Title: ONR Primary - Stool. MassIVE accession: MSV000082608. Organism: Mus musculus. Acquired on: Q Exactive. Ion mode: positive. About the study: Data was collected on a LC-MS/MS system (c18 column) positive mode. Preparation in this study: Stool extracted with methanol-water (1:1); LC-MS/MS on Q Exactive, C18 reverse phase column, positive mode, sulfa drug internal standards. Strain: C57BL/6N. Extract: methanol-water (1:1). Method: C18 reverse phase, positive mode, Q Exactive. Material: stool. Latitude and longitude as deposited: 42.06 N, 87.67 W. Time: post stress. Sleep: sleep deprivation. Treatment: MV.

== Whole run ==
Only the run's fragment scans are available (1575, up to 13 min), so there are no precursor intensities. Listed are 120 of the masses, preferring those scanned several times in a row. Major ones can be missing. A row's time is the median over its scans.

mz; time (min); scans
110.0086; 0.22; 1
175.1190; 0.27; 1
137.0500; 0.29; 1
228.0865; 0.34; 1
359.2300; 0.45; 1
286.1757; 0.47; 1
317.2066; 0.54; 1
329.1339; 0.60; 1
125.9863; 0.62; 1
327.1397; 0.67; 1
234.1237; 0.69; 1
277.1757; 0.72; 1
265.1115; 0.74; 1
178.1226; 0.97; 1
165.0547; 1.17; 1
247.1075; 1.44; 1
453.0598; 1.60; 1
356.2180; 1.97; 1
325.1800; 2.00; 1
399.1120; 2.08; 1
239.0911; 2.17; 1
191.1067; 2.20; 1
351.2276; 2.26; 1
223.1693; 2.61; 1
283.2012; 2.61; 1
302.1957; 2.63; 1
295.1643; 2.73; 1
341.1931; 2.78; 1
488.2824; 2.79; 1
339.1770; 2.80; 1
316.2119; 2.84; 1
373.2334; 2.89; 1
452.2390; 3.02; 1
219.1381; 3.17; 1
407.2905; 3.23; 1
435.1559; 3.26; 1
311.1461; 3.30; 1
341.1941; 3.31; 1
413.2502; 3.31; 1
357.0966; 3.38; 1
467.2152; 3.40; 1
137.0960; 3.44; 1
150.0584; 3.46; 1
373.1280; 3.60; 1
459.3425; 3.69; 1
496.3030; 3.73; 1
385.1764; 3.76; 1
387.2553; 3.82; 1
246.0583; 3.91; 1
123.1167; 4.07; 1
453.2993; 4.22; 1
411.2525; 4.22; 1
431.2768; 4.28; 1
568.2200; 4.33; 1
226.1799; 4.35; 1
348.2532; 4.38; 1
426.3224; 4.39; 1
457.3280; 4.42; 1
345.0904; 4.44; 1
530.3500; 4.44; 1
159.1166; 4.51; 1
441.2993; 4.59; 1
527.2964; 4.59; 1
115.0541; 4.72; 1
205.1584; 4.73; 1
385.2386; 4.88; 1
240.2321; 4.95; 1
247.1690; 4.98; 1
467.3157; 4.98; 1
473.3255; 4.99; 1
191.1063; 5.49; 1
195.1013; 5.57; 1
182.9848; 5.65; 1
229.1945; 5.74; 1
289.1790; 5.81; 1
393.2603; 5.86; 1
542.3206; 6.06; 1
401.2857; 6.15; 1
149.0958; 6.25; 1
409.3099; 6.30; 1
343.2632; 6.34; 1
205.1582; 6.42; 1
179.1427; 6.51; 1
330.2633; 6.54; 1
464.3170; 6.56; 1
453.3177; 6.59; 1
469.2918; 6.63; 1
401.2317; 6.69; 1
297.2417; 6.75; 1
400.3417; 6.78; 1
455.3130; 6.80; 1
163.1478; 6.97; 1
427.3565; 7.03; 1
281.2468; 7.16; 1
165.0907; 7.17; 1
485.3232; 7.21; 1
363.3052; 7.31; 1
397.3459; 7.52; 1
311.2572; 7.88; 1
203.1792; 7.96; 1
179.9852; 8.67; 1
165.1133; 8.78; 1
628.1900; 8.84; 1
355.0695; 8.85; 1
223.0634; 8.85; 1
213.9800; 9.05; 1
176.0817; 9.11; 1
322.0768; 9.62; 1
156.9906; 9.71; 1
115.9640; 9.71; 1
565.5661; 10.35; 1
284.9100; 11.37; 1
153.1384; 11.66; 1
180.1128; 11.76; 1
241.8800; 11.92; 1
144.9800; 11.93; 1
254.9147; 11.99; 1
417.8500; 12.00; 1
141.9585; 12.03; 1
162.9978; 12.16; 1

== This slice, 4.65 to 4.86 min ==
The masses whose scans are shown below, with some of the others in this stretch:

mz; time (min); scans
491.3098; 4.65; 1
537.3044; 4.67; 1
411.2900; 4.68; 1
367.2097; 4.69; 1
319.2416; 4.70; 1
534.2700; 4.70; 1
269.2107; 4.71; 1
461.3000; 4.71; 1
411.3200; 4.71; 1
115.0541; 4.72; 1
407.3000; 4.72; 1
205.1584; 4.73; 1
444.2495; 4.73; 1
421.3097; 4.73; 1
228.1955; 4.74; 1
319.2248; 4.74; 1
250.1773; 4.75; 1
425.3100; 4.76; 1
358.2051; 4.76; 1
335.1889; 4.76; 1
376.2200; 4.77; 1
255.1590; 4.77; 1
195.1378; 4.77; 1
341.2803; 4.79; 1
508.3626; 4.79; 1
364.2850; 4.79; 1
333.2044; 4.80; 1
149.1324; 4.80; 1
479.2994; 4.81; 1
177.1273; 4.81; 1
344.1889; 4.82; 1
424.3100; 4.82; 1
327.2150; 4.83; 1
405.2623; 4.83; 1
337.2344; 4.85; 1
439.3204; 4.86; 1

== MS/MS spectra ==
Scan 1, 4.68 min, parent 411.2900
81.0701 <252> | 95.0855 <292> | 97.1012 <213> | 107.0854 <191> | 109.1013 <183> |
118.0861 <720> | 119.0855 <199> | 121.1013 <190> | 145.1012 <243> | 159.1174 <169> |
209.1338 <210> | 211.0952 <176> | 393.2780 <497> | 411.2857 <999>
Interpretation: Low-mass fragments fit 159.1174 C12H15+, 145.1012 C11H13+, 121.1013 C9H13+, 119.0855 C9H11+, 118.0861 C5H12NO2+, 109.1013 C8H13+, 107.0854 C8H11+, 97.1012 C7H13+, 95.0855 C7H11+, 81.0701 C6H9+.

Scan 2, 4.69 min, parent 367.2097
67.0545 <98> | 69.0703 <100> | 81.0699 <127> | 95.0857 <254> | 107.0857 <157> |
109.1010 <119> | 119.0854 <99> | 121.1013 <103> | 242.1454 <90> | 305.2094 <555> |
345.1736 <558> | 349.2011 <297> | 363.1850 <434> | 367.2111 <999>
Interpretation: Ion formula probably C20H31O6+. Another ion of the same compound would help confirm this. Estimated probability 0.64.
Assigned peaks: 367.2111 = precursor | 349.2011 = C20H29O5+ (H2O lost) | 121.1013 = C9H13+ | 119.0854 = C9H11+ | 109.1010 = C8H13+ | 107.0857 = C8H11+ | 95.0857 = C7H11+ | 81.0699 = C6H9+ | 69.0703 = C5H9+ | 67.0545 = C5H7+

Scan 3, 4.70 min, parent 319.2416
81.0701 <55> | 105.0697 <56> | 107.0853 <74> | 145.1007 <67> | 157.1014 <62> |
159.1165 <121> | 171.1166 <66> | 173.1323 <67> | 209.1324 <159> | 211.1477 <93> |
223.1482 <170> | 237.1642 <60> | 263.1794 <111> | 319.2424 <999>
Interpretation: Ion formula probably C24H31+. Estimated probability 0.77.
Assigned peaks: 319.2424 = precursor | 263.1794 = C20H23+ (C4H8 lost) | 237.1642 = C18H21+ (C6H10 lost) | 223.1482 = C17H19+ (C7H12 lost) | 211.1477 = C16H19+ (C8H12 lost) | 209.1324 = C16H17+ (C8H14 lost) | 173.1323 = C13H17+ (C11H14 lost) | 171.1166 = C13H15+ (C11H16 lost) | 159.1165 = C12H15+ (C12H16 lost) | 157.1014 = C12H13+ (C12H18 lost) | 145.1007 = C11H13+ (C13H18 lost) | 107.0853 = C8H11+ | 105.0697 = C8H9+ | 81.0701 = C6H9+

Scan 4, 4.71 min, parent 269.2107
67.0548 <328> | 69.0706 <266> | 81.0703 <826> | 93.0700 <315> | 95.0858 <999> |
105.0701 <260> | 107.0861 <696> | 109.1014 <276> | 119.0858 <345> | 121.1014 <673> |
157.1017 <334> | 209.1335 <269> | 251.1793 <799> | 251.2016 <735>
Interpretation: Ion formula C16H29O3+; adduct and structure open. Estimated probability 0.96.
Assigned peaks: 121.1014 = C9H13+ (C7H16O3 lost) | 119.0858 = C9H11+ | 109.1014 = C8H13+ (C8H16O3 lost) | 107.0861 = C8H11+ (C8H18O3 lost) | 105.0701 = C8H9+ | 95.0858 = C7H11+ (C9H18O3 lost) | 93.0700 = C7H9+ (C9H20O3 lost) | 81.0703 = C6H9+ (C10H20O3 lost) | 69.0706 = C5H9+ | 67.0548 = C5H7+

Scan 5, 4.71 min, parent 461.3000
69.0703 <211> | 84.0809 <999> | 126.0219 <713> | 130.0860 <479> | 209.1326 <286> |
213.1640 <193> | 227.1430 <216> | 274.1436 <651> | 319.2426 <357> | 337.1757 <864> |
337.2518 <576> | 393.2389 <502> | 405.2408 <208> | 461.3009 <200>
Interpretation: Ion C26H41N2O5+, likely [M+H]+ of C26H40N2O5; structure open. Estimated probability 0.87.
Assigned peaks: 461.3009 = precursor | 393.2389 = C21H33N2O5+ (C5H8 lost) | 337.2518 = C24H33O+ (C2H8N2O4 lost) | 337.1757 = C17H25N2O5+ (C9H16 lost) | 319.2426 = C24H31+ | 274.1436 = C16H20NO3+ (C10H21NO2 lost) | 227.1430 = C16H19O+ | 213.1640 = C16H21+ | 209.1326 = C16H17+ | 130.0860 = C6H12NO2+ | 84.0809 = C5H10N+ | 69.0703 = C5H9+

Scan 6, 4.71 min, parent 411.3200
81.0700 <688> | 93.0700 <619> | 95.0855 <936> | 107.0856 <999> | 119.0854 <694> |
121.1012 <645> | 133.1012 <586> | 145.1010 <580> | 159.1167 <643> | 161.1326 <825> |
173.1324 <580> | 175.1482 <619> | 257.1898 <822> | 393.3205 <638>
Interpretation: Formula candidates: C23H43N2O4+, score 0.15. Low-mass fragments fit 173.1324 C13H17+, 161.1326 C12H17+, 159.1167 C12H15+, 145.1010 C11H13+, 133.1012 C10H13+, 121.1012 C9H13+, 119.0854 C9H11+, 107.0856 C8H11+, 95.0855 C7H11+, 93.0700 C7H9+, 81.0700 C6H9+.

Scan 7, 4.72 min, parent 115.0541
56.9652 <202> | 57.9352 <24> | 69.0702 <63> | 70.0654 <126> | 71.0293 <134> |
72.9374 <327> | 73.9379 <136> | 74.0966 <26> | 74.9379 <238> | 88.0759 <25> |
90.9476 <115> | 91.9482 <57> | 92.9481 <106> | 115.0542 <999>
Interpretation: Unknown.

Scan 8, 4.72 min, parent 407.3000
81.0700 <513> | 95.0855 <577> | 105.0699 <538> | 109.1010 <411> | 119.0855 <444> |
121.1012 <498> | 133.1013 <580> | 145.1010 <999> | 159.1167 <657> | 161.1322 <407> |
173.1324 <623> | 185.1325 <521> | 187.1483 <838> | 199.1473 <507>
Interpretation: Formula candidates: C21H43O7+, score 0.81. The first would be C21H42O7 as [M+H]+. Under C21H43O7+: fragment formulas: 199.1473 C15H19+, 187.1483 C14H19+, 185.1325 C14H17+, 173.1324 C13H17+, 161.1322 C12H17+, 159.1167 C12H15+, 145.1010 C11H13+, 133.1013 C10H13+, 121.1012 C9H13+, 119.0855 C9H11+, 109.1010 C8H13+, 105.0699 C8H9+, 95.0855 C7H11+, 81.0700 C6H9+.

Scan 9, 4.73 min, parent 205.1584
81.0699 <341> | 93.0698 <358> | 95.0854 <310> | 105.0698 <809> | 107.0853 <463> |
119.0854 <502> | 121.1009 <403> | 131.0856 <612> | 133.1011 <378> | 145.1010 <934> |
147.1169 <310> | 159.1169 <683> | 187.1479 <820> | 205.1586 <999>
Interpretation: Ion formula C14H21O+; adduct and structure open. Estimated probability 1.00.
Assigned peaks: 205.1586 = precursor | 187.1479 = C14H19+ (H2O lost) | 159.1169 = C12H15+ (C2H6O lost) | 147.1169 = C11H15+ (C3H6O lost) | 145.1010 = C11H13+ (C3H8O lost) | 133.1011 = C10H13+ (C4H8O lost) | 131.0856 = C10H11+ (C4H10O lost) | 121.1009 = C9H13+ (C5H8O lost) | 119.0854 = C9H11+ (C5H10O lost) | 107.0853 = C8H11+ (C6H10O lost) | 105.0698 = C8H9+ (C6H12O lost) | 95.0854 = C7H11+ (C7H10O lost) | 93.0698 = C7H9+ (C7H12O lost) | 81.0699 = C6H9+ (C8H12O lost)

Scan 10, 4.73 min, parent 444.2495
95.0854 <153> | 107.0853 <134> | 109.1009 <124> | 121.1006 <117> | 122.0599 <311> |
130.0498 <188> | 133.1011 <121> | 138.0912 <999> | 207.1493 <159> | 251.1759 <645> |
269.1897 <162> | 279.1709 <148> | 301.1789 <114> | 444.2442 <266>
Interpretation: Formula candidates: C22H39NO6P+, score 0.36; C24H34N3O5+, score 0.14. Low-mass fragments fit 138.0912 C8H12NO+, 133.1011 C10H13+, 130.0498 C5H8NO3+, 122.0599 C7H8NO+, 121.1006 C9H13+, 109.1009 C8H13+, 107.0853 C8H11+, 95.0854 C7H11+.

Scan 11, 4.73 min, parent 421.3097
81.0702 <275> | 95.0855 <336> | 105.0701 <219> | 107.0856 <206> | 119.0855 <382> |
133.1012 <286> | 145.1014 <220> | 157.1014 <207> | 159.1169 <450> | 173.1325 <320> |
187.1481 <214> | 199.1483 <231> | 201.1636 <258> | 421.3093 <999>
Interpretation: Low-mass fragments fit 173.1325 C13H17+, 159.1169 C12H15+, 157.1014 C12H13+, 145.1014 C11H13+, 133.1012 C10H13+, 119.0855 C9H11+, 107.0856 C8H11+, 105.0701 C8H9+, 95.0855 C7H11+, 81.0702 C6H9+.

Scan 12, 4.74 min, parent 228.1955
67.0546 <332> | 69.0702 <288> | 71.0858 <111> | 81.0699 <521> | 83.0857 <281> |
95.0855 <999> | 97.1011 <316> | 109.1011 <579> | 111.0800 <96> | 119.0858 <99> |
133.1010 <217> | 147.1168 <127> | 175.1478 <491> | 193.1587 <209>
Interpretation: Ion formula C13H26NO2+; adduct and structure open. Estimated probability 1.00.
Assigned peaks: 193.1587 = C13H21O+ (H2O + NH3 lost) | 175.1478 = C13H19+ (2 H2O + NH3 lost) | 147.1168 = C11H15+ | 133.1010 = C10H13+ | 119.0858 = C9H11+ | 111.0800 = C7H11O+ (C6H15NO lost) | 109.1011 = C8H13+ (C5H13NO2 lost) | 97.1011 = C7H13+ (C6H13NO2 lost) | 95.0855 = C7H11+ (C6H15NO2 lost) | 83.0857 = C6H11+ (C7H15NO2 lost) | 81.0699 = C6H9+ (C7H17NO2 lost) | 71.0858 = C5H11+ (C8H15NO2 lost) | 69.0702 = C5H9+ (C8H17NO2 lost) | 67.0546 = C5H7+ (C8H19NO2 lost)

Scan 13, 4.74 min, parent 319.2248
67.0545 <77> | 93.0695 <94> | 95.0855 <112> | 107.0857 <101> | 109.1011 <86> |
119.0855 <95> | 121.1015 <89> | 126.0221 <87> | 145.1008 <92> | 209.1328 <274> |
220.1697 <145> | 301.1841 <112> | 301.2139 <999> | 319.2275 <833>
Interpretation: Ion formula C20H31O3+; adduct and structure open. A better scan would help confirm this.

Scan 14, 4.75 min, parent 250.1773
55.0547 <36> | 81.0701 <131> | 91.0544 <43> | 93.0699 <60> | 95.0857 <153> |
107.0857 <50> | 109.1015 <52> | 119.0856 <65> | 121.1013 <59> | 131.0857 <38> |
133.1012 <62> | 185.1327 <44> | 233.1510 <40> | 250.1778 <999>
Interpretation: Ion C13H25NNaO2+, likely [M+Na]+ of C13H25NO2; structure open. Another ion of the same compound would help confirm this. Estimated probability 0.80.
Assigned peaks: 250.1778 = precursor | 233.1510 = C13H22NaO2+ (NH3 lost) | 133.1012 = C10H13+ | 131.0857 = C10H11+ | 121.1013 = C9H13+ | 119.0856 = C9H11+ | 109.1015 = C8H13+ (C5H12NNaO2 lost) | 107.0857 = C8H11+ | 95.0857 = C7H11+ (C6H14NNaO2 lost) | 93.0699 = C7H9+ | 91.0544 = C7H7+ | 81.0701 = C6H9+ (C7H16NNaO2 lost) | 55.0547 = C4H7+ (C9H18NNaO2 lost)

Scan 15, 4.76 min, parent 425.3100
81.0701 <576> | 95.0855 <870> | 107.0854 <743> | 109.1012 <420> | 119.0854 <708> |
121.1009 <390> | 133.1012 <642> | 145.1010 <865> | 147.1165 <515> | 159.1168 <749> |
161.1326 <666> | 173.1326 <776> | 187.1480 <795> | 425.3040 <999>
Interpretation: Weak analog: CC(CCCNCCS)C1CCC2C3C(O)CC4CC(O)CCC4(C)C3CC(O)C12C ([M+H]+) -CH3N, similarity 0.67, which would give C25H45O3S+. Formula candidates: C21H45O8+, score 0.83. The first would be C21H44O8 as [M+H]+. Under C21H45O8+: assigned ions: 187.1480 C14H19+, 173.1326 C13H17+, 161.1326 C12H17+, 159.1168 C12H15+, 147.1165 C11H15+, 145.1010 C11H13+, 133.1012 C10H13+, 121.1009 C9H13+, 119.0854 C9H11+, 109.1012 C8H13+, 107.0854 C8H11+, 95.0855 C7H11+, 81.0701 C6H9+.

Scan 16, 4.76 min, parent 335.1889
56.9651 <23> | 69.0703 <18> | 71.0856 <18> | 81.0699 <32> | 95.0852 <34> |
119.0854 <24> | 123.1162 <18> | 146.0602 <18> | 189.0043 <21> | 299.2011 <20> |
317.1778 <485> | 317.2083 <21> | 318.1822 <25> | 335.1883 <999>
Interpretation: Ion formula probably C19H28ClN2O+. A better scan would help confirm this. Estimated probability 0.81.
Assigned peaks: 335.1883 = precursor | 317.1778 = C19H26ClN2+ (H2O lost) | 119.0854 = C9H11+ | 95.0852 = C7H11+ | 81.0699 = C6H9+

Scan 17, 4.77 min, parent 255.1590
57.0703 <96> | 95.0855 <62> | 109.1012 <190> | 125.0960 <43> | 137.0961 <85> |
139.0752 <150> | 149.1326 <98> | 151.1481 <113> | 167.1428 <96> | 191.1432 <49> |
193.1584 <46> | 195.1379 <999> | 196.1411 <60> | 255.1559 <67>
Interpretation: Ion C14H23O4+, likely [M+H]+ of C14H22O4; structure open. Estimated probability 0.91.
Assigned peaks: 255.1559 = precursor | 195.1379 = C12H19O2+ (C2H4O2 lost) | 193.1584 = C13H21O+ (CH2O3 lost) | 191.1432 = C13H19O+ (CH2O2 + H2O lost) | 167.1428 = C11H19O+ (C3H4O3 lost) | 151.1481 = C11H19+ (C3H4O4 lost) | 149.1326 = C11H17+ (C3H6O4 lost) | 139.0752 = C8H11O2+ (C6H12O2 lost) | 137.0961 = C9H13O+ (C5H10O3 lost) | 125.0960 = C8H13O+ (C6H10O3 lost) | 109.1012 = C8H13+ (C6H10O4 lost) | 95.0855 = C7H11+ (C7H12O4 lost) | 57.0703 = C4H9+ (C10H14O4 lost)

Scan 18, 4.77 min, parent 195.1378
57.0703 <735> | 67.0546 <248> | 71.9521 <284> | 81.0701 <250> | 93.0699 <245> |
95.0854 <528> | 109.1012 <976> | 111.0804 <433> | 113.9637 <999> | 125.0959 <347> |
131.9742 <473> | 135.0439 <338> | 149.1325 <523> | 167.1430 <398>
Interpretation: Ion C12H19O2+, likely [M+H]+ of C12H18O2; structure open. Estimated probability 0.73.
Assigned peaks: 167.1430 = C11H19O+ (CO lost) | 149.1325 = C11H17+ (CH2O2 lost) | 125.0959 = C8H13O+ (C4H6O lost) | 111.0804 = C7H11O+ (C5H8O lost) | 109.1012 = C8H13+ (C4H6O2 lost) | 95.0854 = C7H11+ (C5H8O2 lost) | 93.0699 = C7H9+ (C5H10O2 lost) | 81.0701 = C6H9+ (C6H10O2 lost) | 67.0546 = C5H7+ (C7H12O2 lost) | 57.0703 = C4H9+ (C8H10O2 lost)

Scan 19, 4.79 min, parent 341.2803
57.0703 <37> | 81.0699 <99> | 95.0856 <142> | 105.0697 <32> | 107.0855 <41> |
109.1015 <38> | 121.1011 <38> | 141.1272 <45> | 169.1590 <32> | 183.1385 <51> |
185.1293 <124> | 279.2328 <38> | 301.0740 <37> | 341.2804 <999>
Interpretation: Ion formula probably C19H37N2O3+. A better scan would help confirm this. Estimated probability 0.84.
Assigned peaks: 341.2804 = precursor | 279.2328 = C18H31O2+ (CH6N2O lost) | 185.1293 = C9H17N2O2+ (C10H20O lost) | 183.1385 = C11H19O2+ (C8H18N2O lost) | 169.1590 = C11H21O+ (C8H16N2O2 lost) | 141.1272 = C9H17O+ | 121.1011 = C9H13+ | 109.1015 = C8H13+ | 107.0855 = C8H11+ | 105.0697 = C8H9+ | 95.0856 = C7H11+ | 81.0699 = C6H9+ | 57.0703 = C4H9+

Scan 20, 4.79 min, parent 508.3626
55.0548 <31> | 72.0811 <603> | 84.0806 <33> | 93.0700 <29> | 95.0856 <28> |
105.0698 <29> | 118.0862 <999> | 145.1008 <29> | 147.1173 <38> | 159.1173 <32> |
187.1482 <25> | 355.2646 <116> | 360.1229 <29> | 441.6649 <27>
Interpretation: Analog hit: Ile/Leu-gMCA | CCC(C)C(NC(=O)CCC(C)C1CCC2C3C(O)C(O)C4CC(O)CCC4(C)C3CCC12C)C(=O)O | [M+H]+ | delta -14.0157 | -CH2. Likely C29H49NO6, observed as [M+H]+. The formula is firmer than the structure.
Assigned peaks: 187.1482 = C14H19+ | 159.1173 = C12H15+ | 147.1173 = C11H15+ | 145.1008 = C11H13+ | 118.0862 = C5H12NO2+ | 105.0698 = C8H9+ | 95.0856 = C7H11+ | 93.0700 = C7H9+ | 72.0811 = C4H10N+

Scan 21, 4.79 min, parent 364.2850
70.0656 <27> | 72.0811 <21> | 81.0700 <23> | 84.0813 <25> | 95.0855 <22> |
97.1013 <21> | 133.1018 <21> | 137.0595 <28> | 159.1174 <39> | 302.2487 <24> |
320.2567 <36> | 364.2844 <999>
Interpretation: Ion formula probably C22H38NO3+. Estimated probability 0.87.
Assigned peaks: 364.2844 = precursor | 320.2567 = C20H34NO2+ (C2H4O lost) | 302.2487 = C20H32NO+ (C2H6O2 lost) | 159.1174 = C12H15+ | 137.0595 = C8H9O2+ | 133.1018 = C10H13+ | 97.1013 = C7H13+ | 95.0855 = C7H11+ | 84.0813 = C5H10N+ | 81.0700 = C6H9+ | 72.0811 = C4H10N+ | 70.0656 = C4H8N+

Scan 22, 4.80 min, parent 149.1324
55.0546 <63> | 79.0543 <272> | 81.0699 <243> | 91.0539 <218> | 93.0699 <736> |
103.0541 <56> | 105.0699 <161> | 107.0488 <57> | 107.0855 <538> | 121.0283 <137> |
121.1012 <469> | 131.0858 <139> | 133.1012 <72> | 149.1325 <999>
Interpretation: Ion formula C11H17+; adduct and structure open. Estimated probability 1.00.
Assigned peaks: 149.1325 = precursor | 133.1012 = C10H13+ (CH4 lost) | 121.1012 = C9H13+ (C2H4 lost) | 107.0855 = C8H11+ (C3H6 lost) | 105.0699 = C8H9+ (C3H8 lost) | 93.0699 = C7H9+ (C4H8 lost) | 91.0539 = C7H7+ (C4H10 lost) | 81.0699 = C6H9+ (C5H8 lost) | 79.0543 = C6H7+ (C5H10 lost) | 55.0546 = C4H7+ (C7H10 lost)

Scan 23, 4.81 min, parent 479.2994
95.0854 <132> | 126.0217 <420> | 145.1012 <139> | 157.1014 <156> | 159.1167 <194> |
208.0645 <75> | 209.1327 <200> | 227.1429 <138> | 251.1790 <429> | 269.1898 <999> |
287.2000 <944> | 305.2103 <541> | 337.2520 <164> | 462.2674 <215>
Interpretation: Ion C27H43O7+, likely [M+H]+ of C27H42O7; structure open. Estimated probability 0.96. Likely class: Steroids and steroid derivatives.
Assigned peaks: 337.2520 = C24H33O+ | 305.2103 = C19H29O3+ (C8H14O4 lost) | 287.2000 = C19H27O2+ (C8H16O5 lost) | 269.1898 = C19H25O+ | 251.1790 = C19H23+ | 227.1429 = C16H19O+ | 209.1327 = C16H17+ | 159.1167 = C12H15+ | 157.1014 = C12H13+ | 145.1012 = C11H13+ | 95.0854 = C7H11+

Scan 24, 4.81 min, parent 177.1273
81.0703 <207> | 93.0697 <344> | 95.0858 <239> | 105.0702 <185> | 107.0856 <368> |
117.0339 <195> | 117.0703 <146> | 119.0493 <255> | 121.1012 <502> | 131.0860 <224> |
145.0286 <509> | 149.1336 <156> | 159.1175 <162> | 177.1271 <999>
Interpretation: Appears at about the same time as scan 18, and the two masses fit one molecule, C12H18O2, as [M+H]+ there and [M+H-H2O]+ here. That would make the ion C12H17O+.
Assigned peaks: 177.1271 = precursor | 159.1175 = C12H15+ (H2O lost) | 131.0860 = C10H11+ (C2H6O lost) | 121.1012 = C9H13+ (C3H4O lost) | 119.0493 = C8H7O+ (C4H10 lost) | 117.0703 = C9H9+ (C3H8O lost) | 107.0856 = C8H11+ (C4H6O lost) | 105.0702 = C8H9+ (C4H8O lost) | 95.0858 = C7H11+ (C5H6O lost) | 93.0697 = C7H9+ (C5H8O lost) | 81.0703 = C6H9+ (C6H8O lost)

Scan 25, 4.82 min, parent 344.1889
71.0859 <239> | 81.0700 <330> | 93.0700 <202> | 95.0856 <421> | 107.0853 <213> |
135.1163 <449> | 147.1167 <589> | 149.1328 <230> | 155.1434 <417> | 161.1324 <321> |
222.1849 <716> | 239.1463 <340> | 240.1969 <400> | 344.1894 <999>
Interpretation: Ion formula C17H30NO4S+; adduct and structure open. Estimated probability 0.91.
Assigned peaks: 344.1894 = precursor | 239.1463 = C14H23OS+ (C3H7NO3 lost) | 222.1849 = C14H24NO+ (C3H6O3S lost) | 161.1324 = C12H17+ (C5H13NO4S lost) | 155.1434 = C10H19O+ (C7H11NO3S lost) | 149.1328 = C11H17+ (C6H13NO4S lost) | 147.1167 = C11H15+ (C6H15NO4S lost) | 135.1163 = C10H15+ | 107.0853 = C8H11+ | 95.0856 = C7H11+ | 93.0700 = C7H9+ | 81.0700 = C6H9+ | 71.0859 = C5H11+

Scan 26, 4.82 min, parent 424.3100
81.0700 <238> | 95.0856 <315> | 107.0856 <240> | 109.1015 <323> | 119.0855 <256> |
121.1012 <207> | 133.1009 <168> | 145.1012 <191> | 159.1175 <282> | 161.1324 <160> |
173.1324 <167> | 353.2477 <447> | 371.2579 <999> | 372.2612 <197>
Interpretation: Low-mass fragments fit 173.1324 C13H17+, 161.1324 C12H17+, 145.1012 C11H13+, 133.1009 C10H13+, 121.1012 C9H13+, 119.0855 C9H11+, 109.1015 C8H13+, 107.0856 C8H11+, 95.0856 C7H11+, 81.0700 C6H9+.

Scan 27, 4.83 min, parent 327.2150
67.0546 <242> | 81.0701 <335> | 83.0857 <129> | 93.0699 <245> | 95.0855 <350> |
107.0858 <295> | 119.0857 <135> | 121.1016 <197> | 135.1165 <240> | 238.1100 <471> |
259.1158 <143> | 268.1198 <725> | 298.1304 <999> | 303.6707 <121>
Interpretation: Ion formula probably C18H31O5+. A better scan would help confirm this. Estimated probability 0.76.
Assigned peaks: 135.1165 = C10H15+ (C8H16O5 lost) | 121.1016 = C9H13+ | 119.0857 = C9H11+ | 107.0858 = C8H11+ | 95.0855 = C7H11+ | 93.0699 = C7H9+ | 83.0857 = C6H11+ | 81.0701 = C6H9+ | 67.0546 = C5H7+

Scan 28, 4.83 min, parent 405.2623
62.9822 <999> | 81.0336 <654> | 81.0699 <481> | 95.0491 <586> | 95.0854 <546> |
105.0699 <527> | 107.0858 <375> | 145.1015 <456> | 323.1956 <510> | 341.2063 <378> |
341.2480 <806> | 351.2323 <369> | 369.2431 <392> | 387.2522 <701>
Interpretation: Losses from the precursor: H2O to 387.2522. Low-mass fragments fit 145.1015 C11H13+, 107.0858 C8H11+, 105.0699 C8H9+, 95.0854 C7H11+, 95.0491 C6H7O+, 81.0699 C6H9+, 81.0336 C5H5O+.

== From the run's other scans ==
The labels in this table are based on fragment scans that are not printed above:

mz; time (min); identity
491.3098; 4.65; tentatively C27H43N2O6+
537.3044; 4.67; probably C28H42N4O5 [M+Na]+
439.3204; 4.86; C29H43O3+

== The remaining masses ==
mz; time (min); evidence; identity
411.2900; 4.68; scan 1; unlabelled
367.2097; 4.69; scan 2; tentatively C20H31O6+
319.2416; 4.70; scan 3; tentatively C24H31+
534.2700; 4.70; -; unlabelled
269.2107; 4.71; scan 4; C16H29O3+
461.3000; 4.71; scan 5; probably C26H40N2O5 [M+H]+
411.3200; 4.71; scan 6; unlabelled
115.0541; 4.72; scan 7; unlabelled
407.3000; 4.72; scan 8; unlabelled
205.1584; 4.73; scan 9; C14H21O+
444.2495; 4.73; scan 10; unlabelled
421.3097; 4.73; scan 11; unlabelled
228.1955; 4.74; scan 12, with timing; probably [M+H]+ of the molecule that gives 250.1773 (C13H25NO2)
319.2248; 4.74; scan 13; probably C20H31O3+
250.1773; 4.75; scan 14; probably C13H25NO2 [M+Na]+
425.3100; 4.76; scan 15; unlabelled
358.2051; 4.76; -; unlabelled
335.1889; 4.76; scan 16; tentatively C19H28ClN2O+
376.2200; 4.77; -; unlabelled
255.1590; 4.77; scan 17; probably C14H22O4 [M+H]+
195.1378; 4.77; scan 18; probably C12H18O2 [M+H]+
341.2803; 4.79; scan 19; tentatively C19H37N2O3+
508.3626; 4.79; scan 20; probably C29H49NO6 [M+H]+
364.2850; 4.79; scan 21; tentatively C22H38NO3+
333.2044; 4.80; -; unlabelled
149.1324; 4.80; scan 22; C11H17+
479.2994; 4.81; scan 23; probably C27H42O7 [M+H]+
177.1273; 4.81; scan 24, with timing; probably [M+H-H2O]+ of the molecule that gives 195.1378 (C12H18O2)
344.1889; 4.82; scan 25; C17H30NO4S+
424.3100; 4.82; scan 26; unlabelled
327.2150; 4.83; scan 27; tentatively C18H31O5+
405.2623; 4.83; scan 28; unlabelled
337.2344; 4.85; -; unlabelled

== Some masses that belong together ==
- At 4.75 min, 2 masses probably come from one molecule, C13H25NO2: 250.1773 [M+Na]+ and 228.1955 [M+H]+.
- At 4.77 min, 2 masses probably come from one molecule, C12H18O2: 195.1378 [M+H]+ and 177.1273 [M+H-H2O]+.